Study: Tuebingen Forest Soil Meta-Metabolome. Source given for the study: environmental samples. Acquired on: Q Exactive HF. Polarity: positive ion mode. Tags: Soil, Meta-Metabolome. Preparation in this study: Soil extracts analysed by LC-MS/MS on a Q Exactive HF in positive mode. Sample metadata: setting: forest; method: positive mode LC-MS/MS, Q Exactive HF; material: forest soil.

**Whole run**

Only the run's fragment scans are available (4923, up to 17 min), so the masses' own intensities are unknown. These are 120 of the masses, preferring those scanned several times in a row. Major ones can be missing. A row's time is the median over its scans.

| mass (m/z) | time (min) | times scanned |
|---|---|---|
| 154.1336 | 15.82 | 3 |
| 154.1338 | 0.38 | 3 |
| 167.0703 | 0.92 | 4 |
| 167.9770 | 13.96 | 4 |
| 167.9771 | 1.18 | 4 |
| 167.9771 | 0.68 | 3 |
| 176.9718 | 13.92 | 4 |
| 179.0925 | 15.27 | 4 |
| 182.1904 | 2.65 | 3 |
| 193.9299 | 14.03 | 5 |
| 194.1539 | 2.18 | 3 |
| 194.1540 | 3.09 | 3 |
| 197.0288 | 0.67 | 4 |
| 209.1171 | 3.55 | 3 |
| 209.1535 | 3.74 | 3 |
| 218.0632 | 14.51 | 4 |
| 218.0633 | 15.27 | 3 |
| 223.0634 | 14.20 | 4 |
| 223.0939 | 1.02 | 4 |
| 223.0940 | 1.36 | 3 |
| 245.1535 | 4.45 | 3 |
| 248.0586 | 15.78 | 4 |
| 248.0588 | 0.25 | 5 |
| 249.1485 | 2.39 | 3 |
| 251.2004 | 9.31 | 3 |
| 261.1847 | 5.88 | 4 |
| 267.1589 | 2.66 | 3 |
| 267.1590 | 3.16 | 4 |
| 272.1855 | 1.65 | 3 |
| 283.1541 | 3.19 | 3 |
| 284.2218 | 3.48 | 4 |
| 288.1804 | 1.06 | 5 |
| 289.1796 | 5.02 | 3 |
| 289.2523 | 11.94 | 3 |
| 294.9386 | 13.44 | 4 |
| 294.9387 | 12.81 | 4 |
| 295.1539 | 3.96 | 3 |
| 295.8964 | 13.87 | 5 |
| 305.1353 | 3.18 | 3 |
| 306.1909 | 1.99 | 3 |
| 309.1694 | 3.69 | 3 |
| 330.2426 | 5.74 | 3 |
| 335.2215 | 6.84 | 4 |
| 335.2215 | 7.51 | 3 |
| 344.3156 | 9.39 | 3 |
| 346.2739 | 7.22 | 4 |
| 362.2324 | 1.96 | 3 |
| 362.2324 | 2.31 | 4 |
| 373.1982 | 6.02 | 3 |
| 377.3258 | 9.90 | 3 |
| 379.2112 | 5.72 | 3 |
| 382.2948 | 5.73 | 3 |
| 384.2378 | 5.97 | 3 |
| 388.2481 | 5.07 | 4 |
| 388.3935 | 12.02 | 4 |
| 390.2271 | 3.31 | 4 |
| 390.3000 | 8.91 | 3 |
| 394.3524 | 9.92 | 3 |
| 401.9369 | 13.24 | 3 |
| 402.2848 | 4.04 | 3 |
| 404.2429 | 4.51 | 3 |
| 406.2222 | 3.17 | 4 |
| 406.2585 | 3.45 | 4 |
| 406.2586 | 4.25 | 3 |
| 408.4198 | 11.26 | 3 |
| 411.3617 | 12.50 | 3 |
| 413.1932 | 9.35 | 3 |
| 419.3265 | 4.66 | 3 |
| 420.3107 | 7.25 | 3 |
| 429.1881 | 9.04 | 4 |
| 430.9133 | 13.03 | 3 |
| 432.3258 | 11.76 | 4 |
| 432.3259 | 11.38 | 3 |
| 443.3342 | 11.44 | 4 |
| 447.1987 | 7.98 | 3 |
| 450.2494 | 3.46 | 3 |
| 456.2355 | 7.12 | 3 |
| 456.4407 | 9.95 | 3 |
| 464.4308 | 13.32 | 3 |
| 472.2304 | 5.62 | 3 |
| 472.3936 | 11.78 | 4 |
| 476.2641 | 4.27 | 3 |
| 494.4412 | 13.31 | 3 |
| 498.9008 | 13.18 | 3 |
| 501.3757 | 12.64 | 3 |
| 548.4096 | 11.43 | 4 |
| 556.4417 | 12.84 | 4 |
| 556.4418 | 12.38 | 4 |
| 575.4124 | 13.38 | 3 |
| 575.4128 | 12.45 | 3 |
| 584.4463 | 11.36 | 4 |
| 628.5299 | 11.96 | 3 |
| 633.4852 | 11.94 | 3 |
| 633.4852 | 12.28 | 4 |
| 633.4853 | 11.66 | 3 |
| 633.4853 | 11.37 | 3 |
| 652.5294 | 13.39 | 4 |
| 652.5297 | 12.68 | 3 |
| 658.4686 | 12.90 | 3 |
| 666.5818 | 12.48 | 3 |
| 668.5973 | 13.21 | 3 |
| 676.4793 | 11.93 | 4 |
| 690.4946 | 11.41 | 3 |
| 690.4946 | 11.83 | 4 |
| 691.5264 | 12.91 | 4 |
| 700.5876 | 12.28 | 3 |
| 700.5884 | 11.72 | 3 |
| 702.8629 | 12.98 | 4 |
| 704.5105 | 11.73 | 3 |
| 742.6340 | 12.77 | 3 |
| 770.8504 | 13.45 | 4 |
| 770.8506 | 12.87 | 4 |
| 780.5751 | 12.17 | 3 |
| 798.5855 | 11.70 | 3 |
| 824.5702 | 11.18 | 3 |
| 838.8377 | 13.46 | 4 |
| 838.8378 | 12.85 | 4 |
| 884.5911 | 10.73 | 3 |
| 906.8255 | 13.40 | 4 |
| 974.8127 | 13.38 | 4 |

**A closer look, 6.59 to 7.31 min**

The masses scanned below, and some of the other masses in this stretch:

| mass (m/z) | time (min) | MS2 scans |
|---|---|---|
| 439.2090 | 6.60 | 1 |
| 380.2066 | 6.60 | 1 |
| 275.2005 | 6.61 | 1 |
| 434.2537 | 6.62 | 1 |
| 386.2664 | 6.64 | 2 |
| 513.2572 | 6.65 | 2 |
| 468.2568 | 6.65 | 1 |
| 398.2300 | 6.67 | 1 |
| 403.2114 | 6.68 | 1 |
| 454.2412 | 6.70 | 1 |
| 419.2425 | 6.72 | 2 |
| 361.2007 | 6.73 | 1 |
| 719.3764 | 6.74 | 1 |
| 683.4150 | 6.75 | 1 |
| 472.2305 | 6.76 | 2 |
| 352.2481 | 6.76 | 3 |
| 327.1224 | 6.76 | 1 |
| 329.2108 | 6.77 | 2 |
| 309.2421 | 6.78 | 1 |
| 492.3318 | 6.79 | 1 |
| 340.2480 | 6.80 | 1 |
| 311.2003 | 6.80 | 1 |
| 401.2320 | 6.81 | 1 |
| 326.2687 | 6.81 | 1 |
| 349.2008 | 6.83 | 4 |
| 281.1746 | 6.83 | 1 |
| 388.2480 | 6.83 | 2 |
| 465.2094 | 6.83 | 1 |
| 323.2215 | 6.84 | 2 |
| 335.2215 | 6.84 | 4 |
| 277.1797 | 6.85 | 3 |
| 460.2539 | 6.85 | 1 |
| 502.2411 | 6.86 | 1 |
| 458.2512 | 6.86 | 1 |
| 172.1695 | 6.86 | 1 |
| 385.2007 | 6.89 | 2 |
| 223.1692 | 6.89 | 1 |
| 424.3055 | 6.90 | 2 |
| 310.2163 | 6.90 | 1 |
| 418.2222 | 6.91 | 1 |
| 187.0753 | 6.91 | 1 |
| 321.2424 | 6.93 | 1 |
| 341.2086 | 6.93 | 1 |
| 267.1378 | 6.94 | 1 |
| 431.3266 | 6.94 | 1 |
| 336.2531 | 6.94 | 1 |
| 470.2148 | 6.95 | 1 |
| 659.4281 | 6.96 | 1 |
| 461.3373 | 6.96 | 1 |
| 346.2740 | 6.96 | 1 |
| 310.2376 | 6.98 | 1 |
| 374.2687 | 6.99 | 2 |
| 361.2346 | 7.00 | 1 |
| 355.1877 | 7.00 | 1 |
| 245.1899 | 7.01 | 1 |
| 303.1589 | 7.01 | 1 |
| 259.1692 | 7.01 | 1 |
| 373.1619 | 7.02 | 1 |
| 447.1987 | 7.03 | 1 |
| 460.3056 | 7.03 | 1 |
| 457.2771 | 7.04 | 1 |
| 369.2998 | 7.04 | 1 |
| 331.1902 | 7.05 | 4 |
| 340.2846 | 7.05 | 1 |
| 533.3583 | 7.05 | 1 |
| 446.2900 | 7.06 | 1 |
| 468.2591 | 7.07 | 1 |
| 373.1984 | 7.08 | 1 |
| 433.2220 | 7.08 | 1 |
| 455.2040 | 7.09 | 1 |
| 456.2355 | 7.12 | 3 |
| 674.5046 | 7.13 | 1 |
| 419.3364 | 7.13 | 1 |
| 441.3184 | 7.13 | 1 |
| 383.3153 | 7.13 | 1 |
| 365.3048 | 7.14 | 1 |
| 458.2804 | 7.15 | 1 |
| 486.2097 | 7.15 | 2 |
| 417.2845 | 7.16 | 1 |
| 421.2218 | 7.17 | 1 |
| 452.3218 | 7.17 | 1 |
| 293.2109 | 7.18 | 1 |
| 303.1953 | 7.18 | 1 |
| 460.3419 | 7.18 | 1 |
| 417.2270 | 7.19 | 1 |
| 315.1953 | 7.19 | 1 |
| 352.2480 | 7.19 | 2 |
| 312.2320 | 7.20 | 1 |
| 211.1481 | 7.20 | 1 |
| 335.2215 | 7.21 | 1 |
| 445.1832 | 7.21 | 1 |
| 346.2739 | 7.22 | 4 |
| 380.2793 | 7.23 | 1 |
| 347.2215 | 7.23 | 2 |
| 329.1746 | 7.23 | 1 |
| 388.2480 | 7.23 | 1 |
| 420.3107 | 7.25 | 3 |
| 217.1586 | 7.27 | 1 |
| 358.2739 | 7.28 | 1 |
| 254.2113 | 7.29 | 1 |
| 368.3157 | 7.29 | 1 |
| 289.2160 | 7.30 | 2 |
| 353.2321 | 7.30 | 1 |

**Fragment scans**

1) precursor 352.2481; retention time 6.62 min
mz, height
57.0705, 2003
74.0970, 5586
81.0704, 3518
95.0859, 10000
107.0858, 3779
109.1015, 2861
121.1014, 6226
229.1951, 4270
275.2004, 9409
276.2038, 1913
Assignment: Composition C20H34NO4+; not identified further. Estimated probability 1.00.
Annotated peaks: m/z 57.0705 C4H9+; m/z 81.0704 C6H9+; m/z 95.0859 C7H11+; m/z 107.0858 C8H11+; m/z 109.1015 C8H13+; m/z 229.1951 C17H25+; m/z 275.2004 C18H27O2+ (C2H7NO2 lost)

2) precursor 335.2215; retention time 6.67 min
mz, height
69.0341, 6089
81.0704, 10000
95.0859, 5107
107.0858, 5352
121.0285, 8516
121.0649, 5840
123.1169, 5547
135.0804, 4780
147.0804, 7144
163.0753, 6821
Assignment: Ion C20H31O4+, likely [M+H]+ of C20H30O4; structure open. Estimated probability 0.90.
Annotated peaks: m/z 69.0341 C4H5O+; m/z 81.0704 C6H9+; m/z 95.0859 C7H11+; m/z 107.0858 C8H11+; m/z 121.0285 C7H5O2+; m/z 121.0649 C8H9O+; m/z 135.0804 C9H11O+; m/z 163.0753 C10H11O2+

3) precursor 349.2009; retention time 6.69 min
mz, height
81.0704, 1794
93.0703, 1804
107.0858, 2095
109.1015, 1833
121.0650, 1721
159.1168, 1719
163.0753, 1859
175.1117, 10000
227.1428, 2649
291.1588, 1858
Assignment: Composition C20H29O5+; not identified further. Estimated probability 1.00.
Annotated peaks: m/z 81.0704 C6H9+; m/z 93.0703 C7H9+; m/z 107.0858 C8H11+; m/z 109.1015 C8H13+; m/z 121.0650 C8H9O+; m/z 163.0753 C10H11O2+; m/z 175.1117 C12H15O+; m/z 227.1428 C16H19O+; m/z 291.1588 C17H23O4+ (C3H6O lost)

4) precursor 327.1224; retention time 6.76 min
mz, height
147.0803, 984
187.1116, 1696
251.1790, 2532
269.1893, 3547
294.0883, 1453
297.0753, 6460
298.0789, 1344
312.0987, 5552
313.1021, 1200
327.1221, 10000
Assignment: Ion C19H19O5+, likely [M+H]+ of C19H18O5; structure open. Estimated probability 0.98.
Annotated peaks: m/z 187.1116 C13H15O+; m/z 294.0883 C18H14O4+•; m/z 297.0753 C17H13O5+ (C2H6 lost); m/z 327.1221 C19H19O5+ (precursor)

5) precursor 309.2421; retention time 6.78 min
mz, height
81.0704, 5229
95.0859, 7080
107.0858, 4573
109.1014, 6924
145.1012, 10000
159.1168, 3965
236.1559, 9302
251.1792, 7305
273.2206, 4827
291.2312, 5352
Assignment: Ion C19H33O3+, likely [M+H]+ of C19H32O3; structure open. Estimated probability 0.84.
Annotated peaks: m/z 81.0704 C6H9+; m/z 95.0859 C7H11+; m/z 107.0858 C8H11+; m/z 109.1014 C8H13+

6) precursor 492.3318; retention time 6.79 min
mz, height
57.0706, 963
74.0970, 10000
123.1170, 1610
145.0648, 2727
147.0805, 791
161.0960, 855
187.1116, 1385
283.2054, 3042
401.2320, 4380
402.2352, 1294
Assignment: Composition C28H46NO6+; not identified further. Estimated probability 0.93.
Annotated peaks: m/z 57.0706 C4H9+; m/z 145.0648 C10H9O+; m/z 161.0960 C11H13O+; m/z 187.1116 C13H15O+; m/z 283.2054 C20H27O+

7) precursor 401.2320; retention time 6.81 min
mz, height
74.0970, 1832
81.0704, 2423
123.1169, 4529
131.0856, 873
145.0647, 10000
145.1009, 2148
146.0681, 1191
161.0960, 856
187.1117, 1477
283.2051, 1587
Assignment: Composition C24H33O5+; not identified further. Estimated probability 1.00.
Annotated peaks: m/z 81.0704 C6H9+; m/z 145.0647 C10H9O+; m/z 161.0960 C11H13O+; m/z 187.1117 C13H15O+; m/z 283.2051 C20H27O+

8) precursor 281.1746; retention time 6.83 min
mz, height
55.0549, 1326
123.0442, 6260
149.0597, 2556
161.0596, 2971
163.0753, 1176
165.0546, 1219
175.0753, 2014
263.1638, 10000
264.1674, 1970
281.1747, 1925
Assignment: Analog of 2-hydroxy-6-nonylbenzoic acid (CCCCCCCCCc1cccc(O)c1C(=O)O); mass difference +15.9949, +O. Ion C16H25O4+, neutral C16H24O4. Likely change: an extra oxygen (hydroxylated or oxidized form).
Annotated peaks: m/z 55.0549 C4H7+; m/z 123.0442 C7H7O2+; m/z 149.0597 C9H9O2+; m/z 163.0753 C10H11O2+; m/z 165.0546 C9H9O3+; m/z 263.1638 C16H23O3+ (H2O lost); m/z 281.1747 C16H25O4+ (precursor)

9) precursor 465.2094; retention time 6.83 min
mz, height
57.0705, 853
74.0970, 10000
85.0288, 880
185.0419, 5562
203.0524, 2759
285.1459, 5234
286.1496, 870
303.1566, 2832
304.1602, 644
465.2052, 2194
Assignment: Best ion formula, uncertain: C22H34NaO9+. This ion alone may not settle the call. Estimated probability 0.53.
Annotated peaks: m/z 57.0705 C4H9+; m/z 85.0288 C4H5O2+; m/z 185.0419 C6H10NaO5+; m/z 203.0524 C6H12NaO6+; m/z 285.1459 C16H22NaO3+; m/z 303.1566 C16H24NaO4+; m/z 465.2052 C22H34NaO9+ (precursor)

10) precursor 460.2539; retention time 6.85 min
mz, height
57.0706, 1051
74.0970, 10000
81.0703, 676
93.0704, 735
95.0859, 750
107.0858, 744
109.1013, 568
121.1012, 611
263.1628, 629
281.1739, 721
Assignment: Best ion formula, uncertain: C22H38NO9+. Estimated probability 0.58.
Annotated peaks: m/z 57.0706 C4H9+; m/z 81.0703 C6H9+; m/z 93.0704 C7H9+; m/z 95.0859 C7H11+; m/z 107.0858 C8H11+; m/z 109.1013 C8H13+

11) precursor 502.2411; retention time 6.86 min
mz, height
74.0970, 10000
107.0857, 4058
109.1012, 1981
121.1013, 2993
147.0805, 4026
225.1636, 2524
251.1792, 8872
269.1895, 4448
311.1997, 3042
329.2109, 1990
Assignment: Best formula C26H30F3N5O2 as [M+H]+; not identified further.
Annotated peaks: m/z 74.0970 C4H12N+; m/z 107.0857 C8H11+; m/z 109.1012 C8H13+; m/z 225.1636 C17H21+; m/z 251.1792 C19H23+; m/z 269.1895 C19H25O+; m/z 311.1997 C19H25N3O+•; m/z 329.2109 C19H27N3O2+•

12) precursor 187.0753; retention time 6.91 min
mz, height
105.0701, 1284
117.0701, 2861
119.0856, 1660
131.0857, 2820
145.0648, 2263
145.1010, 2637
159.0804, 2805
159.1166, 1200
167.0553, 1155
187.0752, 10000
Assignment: Composition C12H11O2+; not identified further. Estimated probability 1.00.
Annotated peaks: m/z 105.0701 C8H9+ (C4H2O2 lost); m/z 117.0701 C9H9+ (C3H2O2 lost); m/z 145.0648 C10H9O+ (C2H2O lost); m/z 159.0804 C11H11O+ (CO lost); m/z 187.0752 C12H11O2+ (precursor)

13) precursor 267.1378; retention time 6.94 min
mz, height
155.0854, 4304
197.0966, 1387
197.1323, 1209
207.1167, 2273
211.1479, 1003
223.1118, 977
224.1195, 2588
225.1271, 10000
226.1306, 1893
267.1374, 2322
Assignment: Composition C18H19O2+; not identified further. Estimated probability 0.98.
Annotated peaks: m/z 155.0854 C12H11+; m/z 197.0966 C14H13O+ (C4H6O lost); m/z 197.1323 C15H17+ (C3H2O2 lost); m/z 207.1167 C16H15+ (C2H4O2 lost); m/z 211.1479 C16H19+ (C2O2 lost); m/z 223.1118 C16H15O+ (C2H4O lost); m/z 224.1195 C16H16O+•; m/z 225.1271 C16H17O+ (C2H2O lost); m/z 267.1374 C18H19O2+ (precursor)

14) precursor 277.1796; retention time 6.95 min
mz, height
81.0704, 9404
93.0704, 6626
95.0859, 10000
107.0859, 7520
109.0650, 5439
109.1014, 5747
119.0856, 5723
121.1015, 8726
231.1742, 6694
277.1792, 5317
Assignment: Level 3: related to the [M+H-H2O]+ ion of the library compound, C=C1CCC2C(C)(C(=O)O)CCCC2(C)C1CCC(=CCO)CO, with -C3H6 (-42.0470 Da). That gives C17H25O3+. The formula is firmer than the structure.
Annotated peaks: m/z 81.0704 C6H9+; m/z 93.0704 C7H9+; m/z 95.0859 C7H11+; m/z 107.0859 C8H11+; m/z 109.0650 C7H9O+; m/z 109.1014 C8H13+; m/z 119.0856 C9H11+; m/z 231.1742 C16H23O+ (CH2O2 lost); m/z 277.1792 C17H25O3+ (precursor)

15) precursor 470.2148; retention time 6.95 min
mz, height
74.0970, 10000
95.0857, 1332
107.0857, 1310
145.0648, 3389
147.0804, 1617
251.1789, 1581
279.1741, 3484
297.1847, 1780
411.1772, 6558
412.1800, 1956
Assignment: Low-mass fragments fit 145.0648 C10H9O+, 107.0857 C8H11+, 95.0857 C7H11+, 74.0970 C4H12N+.

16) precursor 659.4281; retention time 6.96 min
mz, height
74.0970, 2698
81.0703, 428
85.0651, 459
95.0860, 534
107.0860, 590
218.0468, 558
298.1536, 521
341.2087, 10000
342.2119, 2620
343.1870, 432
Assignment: Low-mass fragments fit 107.0860 C8H11+, 95.0860 C7H11+, 74.0970 C4H12N+.

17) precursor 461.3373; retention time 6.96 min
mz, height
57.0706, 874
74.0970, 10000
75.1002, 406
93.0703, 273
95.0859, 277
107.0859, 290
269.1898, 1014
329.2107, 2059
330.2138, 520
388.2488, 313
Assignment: Best ion formula, uncertain: C27H45N2O4+. Estimated probability 0.53.
Annotated peaks: m/z 57.0706 C4H9+; m/z 74.0970 C4H12N+; m/z 269.1898 C19H25O+; m/z 329.2107 C21H29O3+

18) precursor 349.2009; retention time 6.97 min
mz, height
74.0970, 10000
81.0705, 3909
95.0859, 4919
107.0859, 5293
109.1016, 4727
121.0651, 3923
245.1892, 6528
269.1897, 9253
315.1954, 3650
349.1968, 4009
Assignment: Ion C20H29O5+, likely [M+H]+ of C20H28O5; structure open. Estimated probability 0.85.
Annotated peaks: m/z 81.0705 C6H9+; m/z 95.0859 C7H11+; m/z 107.0859 C8H11+; m/z 109.1016 C8H13+; m/z 121.0651 C8H9O+; m/z 269.1897 C19H25O+ (CH4O4 lost)

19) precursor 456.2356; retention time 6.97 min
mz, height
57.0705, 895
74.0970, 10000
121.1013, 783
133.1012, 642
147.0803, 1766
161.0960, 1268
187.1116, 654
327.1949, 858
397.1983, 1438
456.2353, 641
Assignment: Best ion formula, uncertain: C24H35NNaO6+. This ion alone may not settle the call. Estimated probability 0.77.
Annotated peaks: m/z 57.0705 C4H9+; m/z 74.0970 C4H12N+; m/z 161.0960 C11H13O+; m/z 187.1116 C13H15O+; m/z 397.1983 C22H30NaO5+ (C2H5NO lost); m/z 456.2353 C24H35NNaO6+ (precursor)

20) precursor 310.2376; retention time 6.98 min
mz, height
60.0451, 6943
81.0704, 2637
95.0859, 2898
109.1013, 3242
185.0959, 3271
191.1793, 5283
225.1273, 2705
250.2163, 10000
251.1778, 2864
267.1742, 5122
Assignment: Composition C18H32NO3+; not identified further. Estimated probability 0.97.
Annotated peaks: m/z 60.0451 C2H6NO+; m/z 81.0704 C6H9+; m/z 95.0859 C7H11+; m/z 109.1013 C8H13+; m/z 191.1793 C14H23+; m/z 250.2163 C16H28NO+ (C2H4O2 lost)

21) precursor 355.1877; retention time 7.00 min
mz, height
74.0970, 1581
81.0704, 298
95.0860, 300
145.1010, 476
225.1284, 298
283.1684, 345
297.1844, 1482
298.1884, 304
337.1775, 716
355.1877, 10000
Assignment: Mass differences fit H2O to 337.1775. Low-mass fragments fit 95.0860 C7H11+, 81.0704 C6H9+, 74.0970 C4H12N+.

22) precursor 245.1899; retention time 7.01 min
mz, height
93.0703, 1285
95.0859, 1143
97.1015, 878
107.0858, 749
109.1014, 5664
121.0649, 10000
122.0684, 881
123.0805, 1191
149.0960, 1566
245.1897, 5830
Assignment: Composition C17H25O+; not identified further. Estimated probability 1.00.
Annotated peaks: m/z 93.0703 C7H9+; m/z 95.0859 C7H11+; m/z 97.1015 C7H13+; m/z 107.0858 C8H11+; m/z 109.1014 C8H13+; m/z 121.0649 C8H9O+; m/z 123.0805 C8H11O+; m/z 149.0960 C10H13O+ (C7H12 lost); m/z 245.1897 C17H25O+ (precursor)

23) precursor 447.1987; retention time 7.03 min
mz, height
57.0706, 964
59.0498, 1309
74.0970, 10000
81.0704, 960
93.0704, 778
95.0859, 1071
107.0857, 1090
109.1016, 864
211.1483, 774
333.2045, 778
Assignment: Best ion formula, uncertain: C22H32NaO8+. This ion alone may not settle the call. Some main peaks are unassigned, so the spectrum may be mixed.

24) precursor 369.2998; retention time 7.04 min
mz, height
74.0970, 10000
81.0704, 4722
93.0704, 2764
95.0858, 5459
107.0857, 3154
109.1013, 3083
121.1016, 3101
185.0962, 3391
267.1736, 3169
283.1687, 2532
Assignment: Best ion formula, uncertain: C22H41O4+. Estimated probability 0.63.
Annotated peaks: m/z 81.0704 C6H9+; m/z 93.0704 C7H9+; m/z 95.0858 C7H11+; m/z 107.0857 C8H11+; m/z 109.1013 C8H13+

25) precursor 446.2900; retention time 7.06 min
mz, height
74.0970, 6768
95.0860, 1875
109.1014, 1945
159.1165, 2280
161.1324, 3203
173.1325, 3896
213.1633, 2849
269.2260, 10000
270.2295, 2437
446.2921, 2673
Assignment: Composition C26H40NO5+; not identified further. Estimated probability 0.98.
Annotated peaks: m/z 74.0970 C4H12N+; m/z 95.0860 C7H11+; m/z 109.1014 C8H13+; m/z 161.1324 C12H17+; m/z 213.1633 C16H21+; m/z 269.2260 C20H29+; m/z 446.2921 C26H40NO5+ (precursor)

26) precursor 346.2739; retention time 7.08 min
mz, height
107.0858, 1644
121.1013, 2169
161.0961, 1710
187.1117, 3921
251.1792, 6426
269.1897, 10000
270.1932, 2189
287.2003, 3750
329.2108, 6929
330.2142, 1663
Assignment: Best ion formula, uncertain: C22H36NO2+. Estimated probability 0.87.
Annotated peaks: m/z 107.0858 C8H11+; m/z 161.0961 C11H13O+; m/z 187.1117 C13H15O+; m/z 251.1792 C19H23+; m/z 269.1897 C19H25O+; m/z 287.2003 C19H27O2+ (C3H9N lost)

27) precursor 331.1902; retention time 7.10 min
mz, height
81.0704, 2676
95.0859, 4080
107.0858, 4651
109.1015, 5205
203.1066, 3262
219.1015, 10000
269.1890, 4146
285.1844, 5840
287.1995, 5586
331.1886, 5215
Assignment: Mass differences fit CH2O2 to 285.1844. Low-mass fragments fit 109.1015 C8H13+, 107.0858 C8H11+, 95.0859 C7H11+, 81.0704 C6H9+.

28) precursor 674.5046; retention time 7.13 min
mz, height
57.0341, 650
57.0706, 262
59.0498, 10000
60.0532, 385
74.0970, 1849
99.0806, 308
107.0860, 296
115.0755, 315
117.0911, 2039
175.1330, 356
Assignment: Likely PPG (11), CC(O)COC(C)COC(C)COC(C)COC(C)COC(C)COC(C)COC(C)COC(C)COC(C)COC(C)CO (C33H68O12, [M+NH4]+). Estimated probability 0.84. Likely class: Organooxygen compounds.
Annotated peaks: m/z 57.0341 C3H5O+; m/z 59.0498 C3H7O+; m/z 117.0911 C6H13O2+
Structure candidates for C33H68O12 [M+NH4]+, most likely first: PPG (11), CC(O)COC(C)COC(C)COC(C)COC(C)COC(C)COC(C)COC(C)COC(C)COC(C)COC(C)CO 0.84; not listed 0.16

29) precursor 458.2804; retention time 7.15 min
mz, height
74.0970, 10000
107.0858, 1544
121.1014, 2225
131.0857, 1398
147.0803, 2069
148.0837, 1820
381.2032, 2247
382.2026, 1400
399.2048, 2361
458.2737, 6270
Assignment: Low-mass fragments fit 107.0858 C8H11+, 74.0970 C4H12N+.

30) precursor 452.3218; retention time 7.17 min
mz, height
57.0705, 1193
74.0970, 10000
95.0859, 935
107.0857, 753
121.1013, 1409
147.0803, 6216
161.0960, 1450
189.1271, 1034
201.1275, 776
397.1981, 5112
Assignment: Composition C22H46NO8+; not identified further. Estimated probability 0.93. Likely class: Glycerolipids. A better scan would help confirm this.
Annotated peaks: m/z 57.0705 C4H9+; m/z 95.0859 C7H11+; m/z 107.0857 C8H11+; m/z 161.0960 C11H13O+; m/z 189.1271 C13H17O+; m/z 201.1275 C14H17O+

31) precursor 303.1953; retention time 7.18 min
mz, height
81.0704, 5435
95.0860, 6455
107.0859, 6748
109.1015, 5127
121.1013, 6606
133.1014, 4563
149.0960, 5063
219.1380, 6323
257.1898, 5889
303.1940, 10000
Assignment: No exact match. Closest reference: 7-hydroxy-10-(hydroxymethyl)-4,8,11,15-tetramethylbicyclo[11.2.0]pentadeca-4,8,14-trien-6-one, CC1=CC(=O)C(O)C(C)=CC(CO)C(C)CC2C=C(C)C2CC1 ([M+H-H2O]+ 301.2162), shifted by +1.9793 (+O -CH2). That gives C19H27O3+. Treat the relationship as a lead only.
Annotated peaks: m/z 81.0704 C6H9+; m/z 95.0860 C7H11+; m/z 107.0859 C8H11+; m/z 109.1015 C8H13+; m/z 149.0960 C10H13O+; m/z 257.1898 C18H25O+ (CH2O2 lost); m/z 303.1940 C19H27O3+ (precursor)

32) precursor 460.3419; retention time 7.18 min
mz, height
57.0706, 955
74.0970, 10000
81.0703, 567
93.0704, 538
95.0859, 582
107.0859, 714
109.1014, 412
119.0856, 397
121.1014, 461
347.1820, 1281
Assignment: Best ion formula, uncertain: C28H46NO4+. Estimated probability 0.84.
Annotated peaks: m/z 57.0706 C4H9+; m/z 74.0970 C4H12N+; m/z 81.0703 C6H9+; m/z 93.0704 C7H9+; m/z 95.0859 C7H11+; m/z 107.0859 C8H11+; m/z 109.1014 C8H13+

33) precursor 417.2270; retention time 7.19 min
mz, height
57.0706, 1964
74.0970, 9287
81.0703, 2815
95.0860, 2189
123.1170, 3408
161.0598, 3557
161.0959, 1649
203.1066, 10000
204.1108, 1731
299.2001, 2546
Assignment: Ion C24H33O6+, likely [M+H]+ of C24H32O6; structure open. Estimated probability 0.95.
Annotated peaks: m/z 57.0706 C4H9+; m/z 81.0703 C6H9+; m/z 95.0860 C7H11+; m/z 161.0598 C10H9O2+; m/z 161.0959 C11H13O+; m/z 203.1066 C13H15O2+; m/z 299.2001 C20H27O2+

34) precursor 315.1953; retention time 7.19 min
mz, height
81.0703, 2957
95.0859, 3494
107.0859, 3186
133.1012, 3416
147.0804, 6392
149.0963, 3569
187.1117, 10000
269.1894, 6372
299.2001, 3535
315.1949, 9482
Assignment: Tentatively CC(C)c1ccc2c(c1)C(=O)CC1C(C)(C(=O)O)CCCC21C or a related isomer (C20H26O3, [M+H]+). Estimated probability 0.67. Likely class: Prenol lipids.
Annotated peaks: m/z 81.0703 C6H9+; m/z 95.0859 C7H11+; m/z 107.0859 C8H11+; m/z 149.0963 C10H13O+; m/z 187.1117 C13H15O+; m/z 269.1894 C19H25O+ (CH2O2 lost); m/z 315.1949 C20H27O3+ (precursor)
Structure candidates for C20H26O3 [M+H]+, most likely first: CC(C)c1ccc2c(c1)C(=O)CC1C(C)(C(=O)O)CCCC21C 0.09; 12-Oxograndiflorenic acid, C=C1CC23CCC4C(C)(C(=O)O)CCCC4(C)C2=CC(=O)C1C3 0.08; CC(C)c1ccc2c(c1)C(=O)CC1C(C)(OC=O)CCCC21C 0.04; not listed 0.79

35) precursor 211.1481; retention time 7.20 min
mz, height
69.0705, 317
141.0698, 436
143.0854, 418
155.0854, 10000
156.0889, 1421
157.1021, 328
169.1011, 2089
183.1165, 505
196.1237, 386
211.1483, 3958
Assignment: Composition C16H19+; not identified further. Estimated probability 0.99.
Annotated peaks: m/z 141.0698 C11H9+ (C5H10 lost); m/z 143.0854 C11H11+ (C5H8 lost); m/z 155.0854 C12H11+ (C4H8 lost); m/z 169.1011 C13H13+ (C3H6 lost); m/z 183.1165 C14H15+ (C2H4 lost); m/z 211.1483 C16H19+ (precursor)

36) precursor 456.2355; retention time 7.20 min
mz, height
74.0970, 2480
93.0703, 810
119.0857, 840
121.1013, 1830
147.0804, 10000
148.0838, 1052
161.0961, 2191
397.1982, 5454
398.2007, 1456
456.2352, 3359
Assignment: Candidate ion formulas, none certain: C19H39NO9P+, score 0.57; C24H35NNaO6+, score 0.09. Top candidate: [M+H]+ of C19H38NO9P. Under C19H39NO9P+: peaks explained: 397.1982 C17H34O8P+, 161.0961 C11H13O+, 119.0857 C9H11+, 93.0703 C7H9+, 74.0970 C4H12N+.

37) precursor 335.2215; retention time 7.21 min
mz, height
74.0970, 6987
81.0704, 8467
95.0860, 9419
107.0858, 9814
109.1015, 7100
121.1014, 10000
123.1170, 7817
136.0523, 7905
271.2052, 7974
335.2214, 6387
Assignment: Ion C20H31O4+, likely [M+H]+ of C20H30O4; structure open. Estimated probability 0.85.
Annotated peaks: m/z 81.0704 C6H9+; m/z 95.0860 C7H11+; m/z 107.0858 C8H11+; m/z 109.1015 C8H13+; m/z 136.0523 C8H8O2+•; m/z 271.2052 C19H27O+ (CH2O2 + H2O lost); m/z 335.2214 C20H31O4+ (precursor)

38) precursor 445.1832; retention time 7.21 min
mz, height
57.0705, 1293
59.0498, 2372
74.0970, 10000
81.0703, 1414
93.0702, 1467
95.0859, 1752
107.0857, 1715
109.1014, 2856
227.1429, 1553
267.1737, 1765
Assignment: Ion C22H30NaO8+, likely [M+Na]+ of C22H30O8; structure open. Estimated probability 0.77.
Annotated peaks: m/z 57.0705 C4H9+; m/z 59.0498 C3H7O+; m/z 81.0703 C6H9+; m/z 93.0702 C7H9+; m/z 95.0859 C7H11+; m/z 107.0857 C8H11+; m/z 109.1014 C8H13+; m/z 227.1429 C16H19O+

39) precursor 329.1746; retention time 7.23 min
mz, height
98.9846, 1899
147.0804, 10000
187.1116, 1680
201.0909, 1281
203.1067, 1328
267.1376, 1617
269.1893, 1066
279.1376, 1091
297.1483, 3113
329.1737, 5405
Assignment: Composition C20H25O4+; not identified further. Estimated probability 0.99.
Annotated peaks: m/z 187.1116 C13H15O+; m/z 201.0909 C13H13O2+; m/z 203.1067 C13H15O2+; m/z 267.1376 C18H19O2+ (C2H6O2 lost); m/z 279.1376 C19H19O2+; m/z 297.1483 C19H21O3+ (CH4O lost); m/z 329.1737 C20H25O4+ (precursor)

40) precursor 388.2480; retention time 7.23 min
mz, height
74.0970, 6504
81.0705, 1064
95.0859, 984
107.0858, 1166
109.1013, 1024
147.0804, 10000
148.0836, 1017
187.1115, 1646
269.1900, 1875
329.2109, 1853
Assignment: Composition C23H34NO4+; not identified further. Estimated probability 0.97.
Annotated peaks: m/z 81.0705 C6H9+; m/z 95.0859 C7H11+; m/z 107.0858 C8H11+; m/z 109.1013 C8H13+; m/z 187.1115 C13H15O+; m/z 269.1900 C19H25O+; m/z 329.2109 C21H29O3+ (C2H5NO lost)

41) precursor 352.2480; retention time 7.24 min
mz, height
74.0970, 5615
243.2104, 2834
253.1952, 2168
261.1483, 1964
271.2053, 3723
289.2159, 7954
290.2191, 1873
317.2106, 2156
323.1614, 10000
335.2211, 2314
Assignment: Composition C20H34NO4+; not identified further. Estimated probability 1.00.
Annotated peaks: m/z 243.2104 C18H27+; m/z 253.1952 C19H25+; m/z 271.2053 C19H27O+; m/z 289.2159 C19H29O2+ (CH5NO2 lost); m/z 317.2106 C20H29O3+ (H2O + NH3 lost)

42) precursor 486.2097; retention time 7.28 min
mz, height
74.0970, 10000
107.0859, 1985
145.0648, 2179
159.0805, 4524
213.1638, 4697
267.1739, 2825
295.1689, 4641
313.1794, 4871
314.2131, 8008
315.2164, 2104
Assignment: Best ion formula, uncertain: C24H33NNaO8+. This ion alone may not settle the call. Estimated probability 0.75.
Annotated peaks: m/z 74.0970 C4H12N+; m/z 107.0859 C8H11+; m/z 145.0648 C10H9O+; m/z 159.0805 C11H11O+; m/z 213.1638 C16H21+; m/z 267.1739 C19H23O+; m/z 295.1689 C20H23O2+; m/z 313.1794 C20H25O3+

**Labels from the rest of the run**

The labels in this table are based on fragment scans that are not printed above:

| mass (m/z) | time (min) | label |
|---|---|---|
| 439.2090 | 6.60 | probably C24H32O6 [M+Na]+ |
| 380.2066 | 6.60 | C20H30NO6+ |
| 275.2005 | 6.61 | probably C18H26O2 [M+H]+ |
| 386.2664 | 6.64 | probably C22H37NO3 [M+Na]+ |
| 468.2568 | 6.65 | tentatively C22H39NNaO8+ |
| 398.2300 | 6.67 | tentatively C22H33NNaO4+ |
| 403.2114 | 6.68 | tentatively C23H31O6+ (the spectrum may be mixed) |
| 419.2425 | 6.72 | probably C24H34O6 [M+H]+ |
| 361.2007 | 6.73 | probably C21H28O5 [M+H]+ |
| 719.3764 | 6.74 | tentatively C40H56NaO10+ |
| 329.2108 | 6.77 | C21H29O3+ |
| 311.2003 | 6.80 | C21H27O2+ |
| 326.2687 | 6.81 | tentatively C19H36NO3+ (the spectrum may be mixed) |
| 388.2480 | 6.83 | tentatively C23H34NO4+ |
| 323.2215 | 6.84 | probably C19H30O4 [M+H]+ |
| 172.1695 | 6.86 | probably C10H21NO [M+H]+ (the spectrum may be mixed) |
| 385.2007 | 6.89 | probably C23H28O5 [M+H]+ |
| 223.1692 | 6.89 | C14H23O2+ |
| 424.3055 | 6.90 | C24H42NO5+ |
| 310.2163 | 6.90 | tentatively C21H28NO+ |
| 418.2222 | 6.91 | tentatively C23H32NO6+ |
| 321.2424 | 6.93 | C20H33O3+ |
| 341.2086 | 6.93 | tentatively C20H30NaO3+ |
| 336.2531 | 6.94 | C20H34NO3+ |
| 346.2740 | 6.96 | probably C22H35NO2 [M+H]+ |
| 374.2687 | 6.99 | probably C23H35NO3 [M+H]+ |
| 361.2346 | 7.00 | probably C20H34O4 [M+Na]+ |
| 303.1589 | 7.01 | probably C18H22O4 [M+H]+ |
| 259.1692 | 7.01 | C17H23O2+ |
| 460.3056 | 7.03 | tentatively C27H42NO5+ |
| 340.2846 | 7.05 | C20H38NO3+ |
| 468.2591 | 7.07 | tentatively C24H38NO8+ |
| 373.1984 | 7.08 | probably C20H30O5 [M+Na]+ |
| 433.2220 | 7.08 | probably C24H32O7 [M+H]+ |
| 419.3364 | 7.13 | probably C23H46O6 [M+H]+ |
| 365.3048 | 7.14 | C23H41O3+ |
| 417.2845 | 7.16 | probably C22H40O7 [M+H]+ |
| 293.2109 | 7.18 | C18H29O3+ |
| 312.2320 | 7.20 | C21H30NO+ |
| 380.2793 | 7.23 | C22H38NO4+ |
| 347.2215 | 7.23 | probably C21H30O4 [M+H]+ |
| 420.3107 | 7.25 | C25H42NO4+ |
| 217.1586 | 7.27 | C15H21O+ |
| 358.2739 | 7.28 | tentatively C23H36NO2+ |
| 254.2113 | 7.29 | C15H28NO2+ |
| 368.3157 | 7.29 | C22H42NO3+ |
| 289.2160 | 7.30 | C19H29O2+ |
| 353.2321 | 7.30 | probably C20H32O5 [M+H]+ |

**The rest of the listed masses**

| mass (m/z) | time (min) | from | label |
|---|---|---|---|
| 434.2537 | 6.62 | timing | probably [M+NH4]+ of the molecule that gives 439.2090 (C24H32O6) |
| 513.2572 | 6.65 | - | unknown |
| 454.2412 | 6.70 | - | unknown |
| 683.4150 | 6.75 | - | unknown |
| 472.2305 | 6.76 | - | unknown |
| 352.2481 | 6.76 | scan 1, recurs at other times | C20H34NO4+ (perhaps background, or a peak's tail) |
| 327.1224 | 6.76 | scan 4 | probably C19H18O5 [M+H]+ |
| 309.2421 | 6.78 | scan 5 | probably C19H32O3 [M+H]+ |
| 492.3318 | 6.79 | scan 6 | C28H46NO6+ |
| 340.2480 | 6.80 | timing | probably [M+NH4]+ of the molecule that gives 323.2215 (C19H30O4) |
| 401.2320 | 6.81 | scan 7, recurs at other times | C24H33O5+ (perhaps background, or a peak's tail) |
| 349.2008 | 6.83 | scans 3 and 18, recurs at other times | probably C20H28O5 [M+H]+ (perhaps background, or a peak's tail) |
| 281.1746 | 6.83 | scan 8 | C16H25O4+ |
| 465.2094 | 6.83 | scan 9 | tentatively C22H34NaO9+ |
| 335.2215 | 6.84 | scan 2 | probably C20H30O4 [M+H]+ |
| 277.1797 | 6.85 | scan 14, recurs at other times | C17H25O3+ (perhaps background, or a peak's tail) |
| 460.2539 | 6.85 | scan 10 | tentatively C22H38NO9+ |
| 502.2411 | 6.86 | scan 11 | probably C26H30F3N5O2 [M+H]+ |
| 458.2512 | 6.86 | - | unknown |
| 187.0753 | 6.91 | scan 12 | C12H11O2+ |
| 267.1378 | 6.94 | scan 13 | C18H19O2+ |
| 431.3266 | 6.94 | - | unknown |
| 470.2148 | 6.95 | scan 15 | unknown |
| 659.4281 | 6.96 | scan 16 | unknown |
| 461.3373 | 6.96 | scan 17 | tentatively C27H45N2O4+ |
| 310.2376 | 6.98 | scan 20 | C18H32NO3+ |
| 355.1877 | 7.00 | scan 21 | unknown |
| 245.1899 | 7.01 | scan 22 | C17H25O+ |
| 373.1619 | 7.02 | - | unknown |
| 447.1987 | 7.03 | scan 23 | tentatively C22H32NaO8+ (the spectrum may be mixed) |
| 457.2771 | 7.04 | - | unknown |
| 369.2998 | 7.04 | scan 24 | tentatively C22H41O4+ |
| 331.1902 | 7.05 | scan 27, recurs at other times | unknown (perhaps background, or a peak's tail) |
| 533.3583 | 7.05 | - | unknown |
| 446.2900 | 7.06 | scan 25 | C26H40NO5+ |
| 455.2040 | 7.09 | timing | probably [M+Na]+ of the molecule that gives 433.2220 (C24H32O7) |
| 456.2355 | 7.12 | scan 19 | tentatively C24H35NNaO6+ |
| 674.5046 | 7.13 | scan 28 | likely PPG (11), C33H68O12 [M+NH4]+, usually a lab contaminant |
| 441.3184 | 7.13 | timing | probably [M+Na]+ of the molecule that gives 419.3364 (C23H46O6) |
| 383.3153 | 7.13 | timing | probably [M+H-2H2O]+ of the molecule that gives 419.3364 (C23H46O6) |
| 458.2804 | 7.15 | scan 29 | unknown |
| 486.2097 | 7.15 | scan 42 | tentatively C24H33NNaO8+ |
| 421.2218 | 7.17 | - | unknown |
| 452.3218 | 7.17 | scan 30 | probably C22H46NO8+ |
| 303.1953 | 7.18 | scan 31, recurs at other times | C19H27O3+ (perhaps background, or a peak's tail) |
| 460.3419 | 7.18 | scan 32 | tentatively C28H46NO4+ |
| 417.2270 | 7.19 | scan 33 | probably C24H32O6 [M+H]+ |
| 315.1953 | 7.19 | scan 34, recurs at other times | tentatively CC(C)c1ccc2c(c1)C(=O)CC1C(C)(C(=O)O)CCCC21C or an isomer, C20H26O3 [M+H]+ (perhaps background, or a peak's tail) |
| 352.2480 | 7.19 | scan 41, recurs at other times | C20H34NO4+ (perhaps background, or a peak's tail) |
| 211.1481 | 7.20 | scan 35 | C16H19+ |
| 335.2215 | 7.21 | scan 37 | probably C20H30O4 [M+H]+ |
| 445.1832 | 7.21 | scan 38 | probably C22H30O8 [M+Na]+ |
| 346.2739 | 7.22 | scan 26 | tentatively C22H36NO2+ |
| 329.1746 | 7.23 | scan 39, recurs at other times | C20H25O4+ (perhaps background, or a peak's tail) |
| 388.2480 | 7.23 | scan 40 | C23H34NO4+ |

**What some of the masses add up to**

- At 6.60 min, 2 masses probably come from one molecule, C24H32O6: 439.2090 [M+Na]+ and 434.2537 [M+NH4]+.
- At 6.84 min, 2 masses probably come from one molecule, C19H30O4: 323.2215 [M+H]+ and 340.2480 [M+NH4]+.
- At 7.08 min, 2 masses probably come from one molecule, C24H32O7: 433.2220 [M+H]+ and 455.2040 [M+Na]+.
- At 7.13 min, 3 masses probably come from one molecule, C23H46O6: 419.3364 [M+H]+, 441.3184 [M+Na]+ and 383.3153 [M+H-2H2O]+.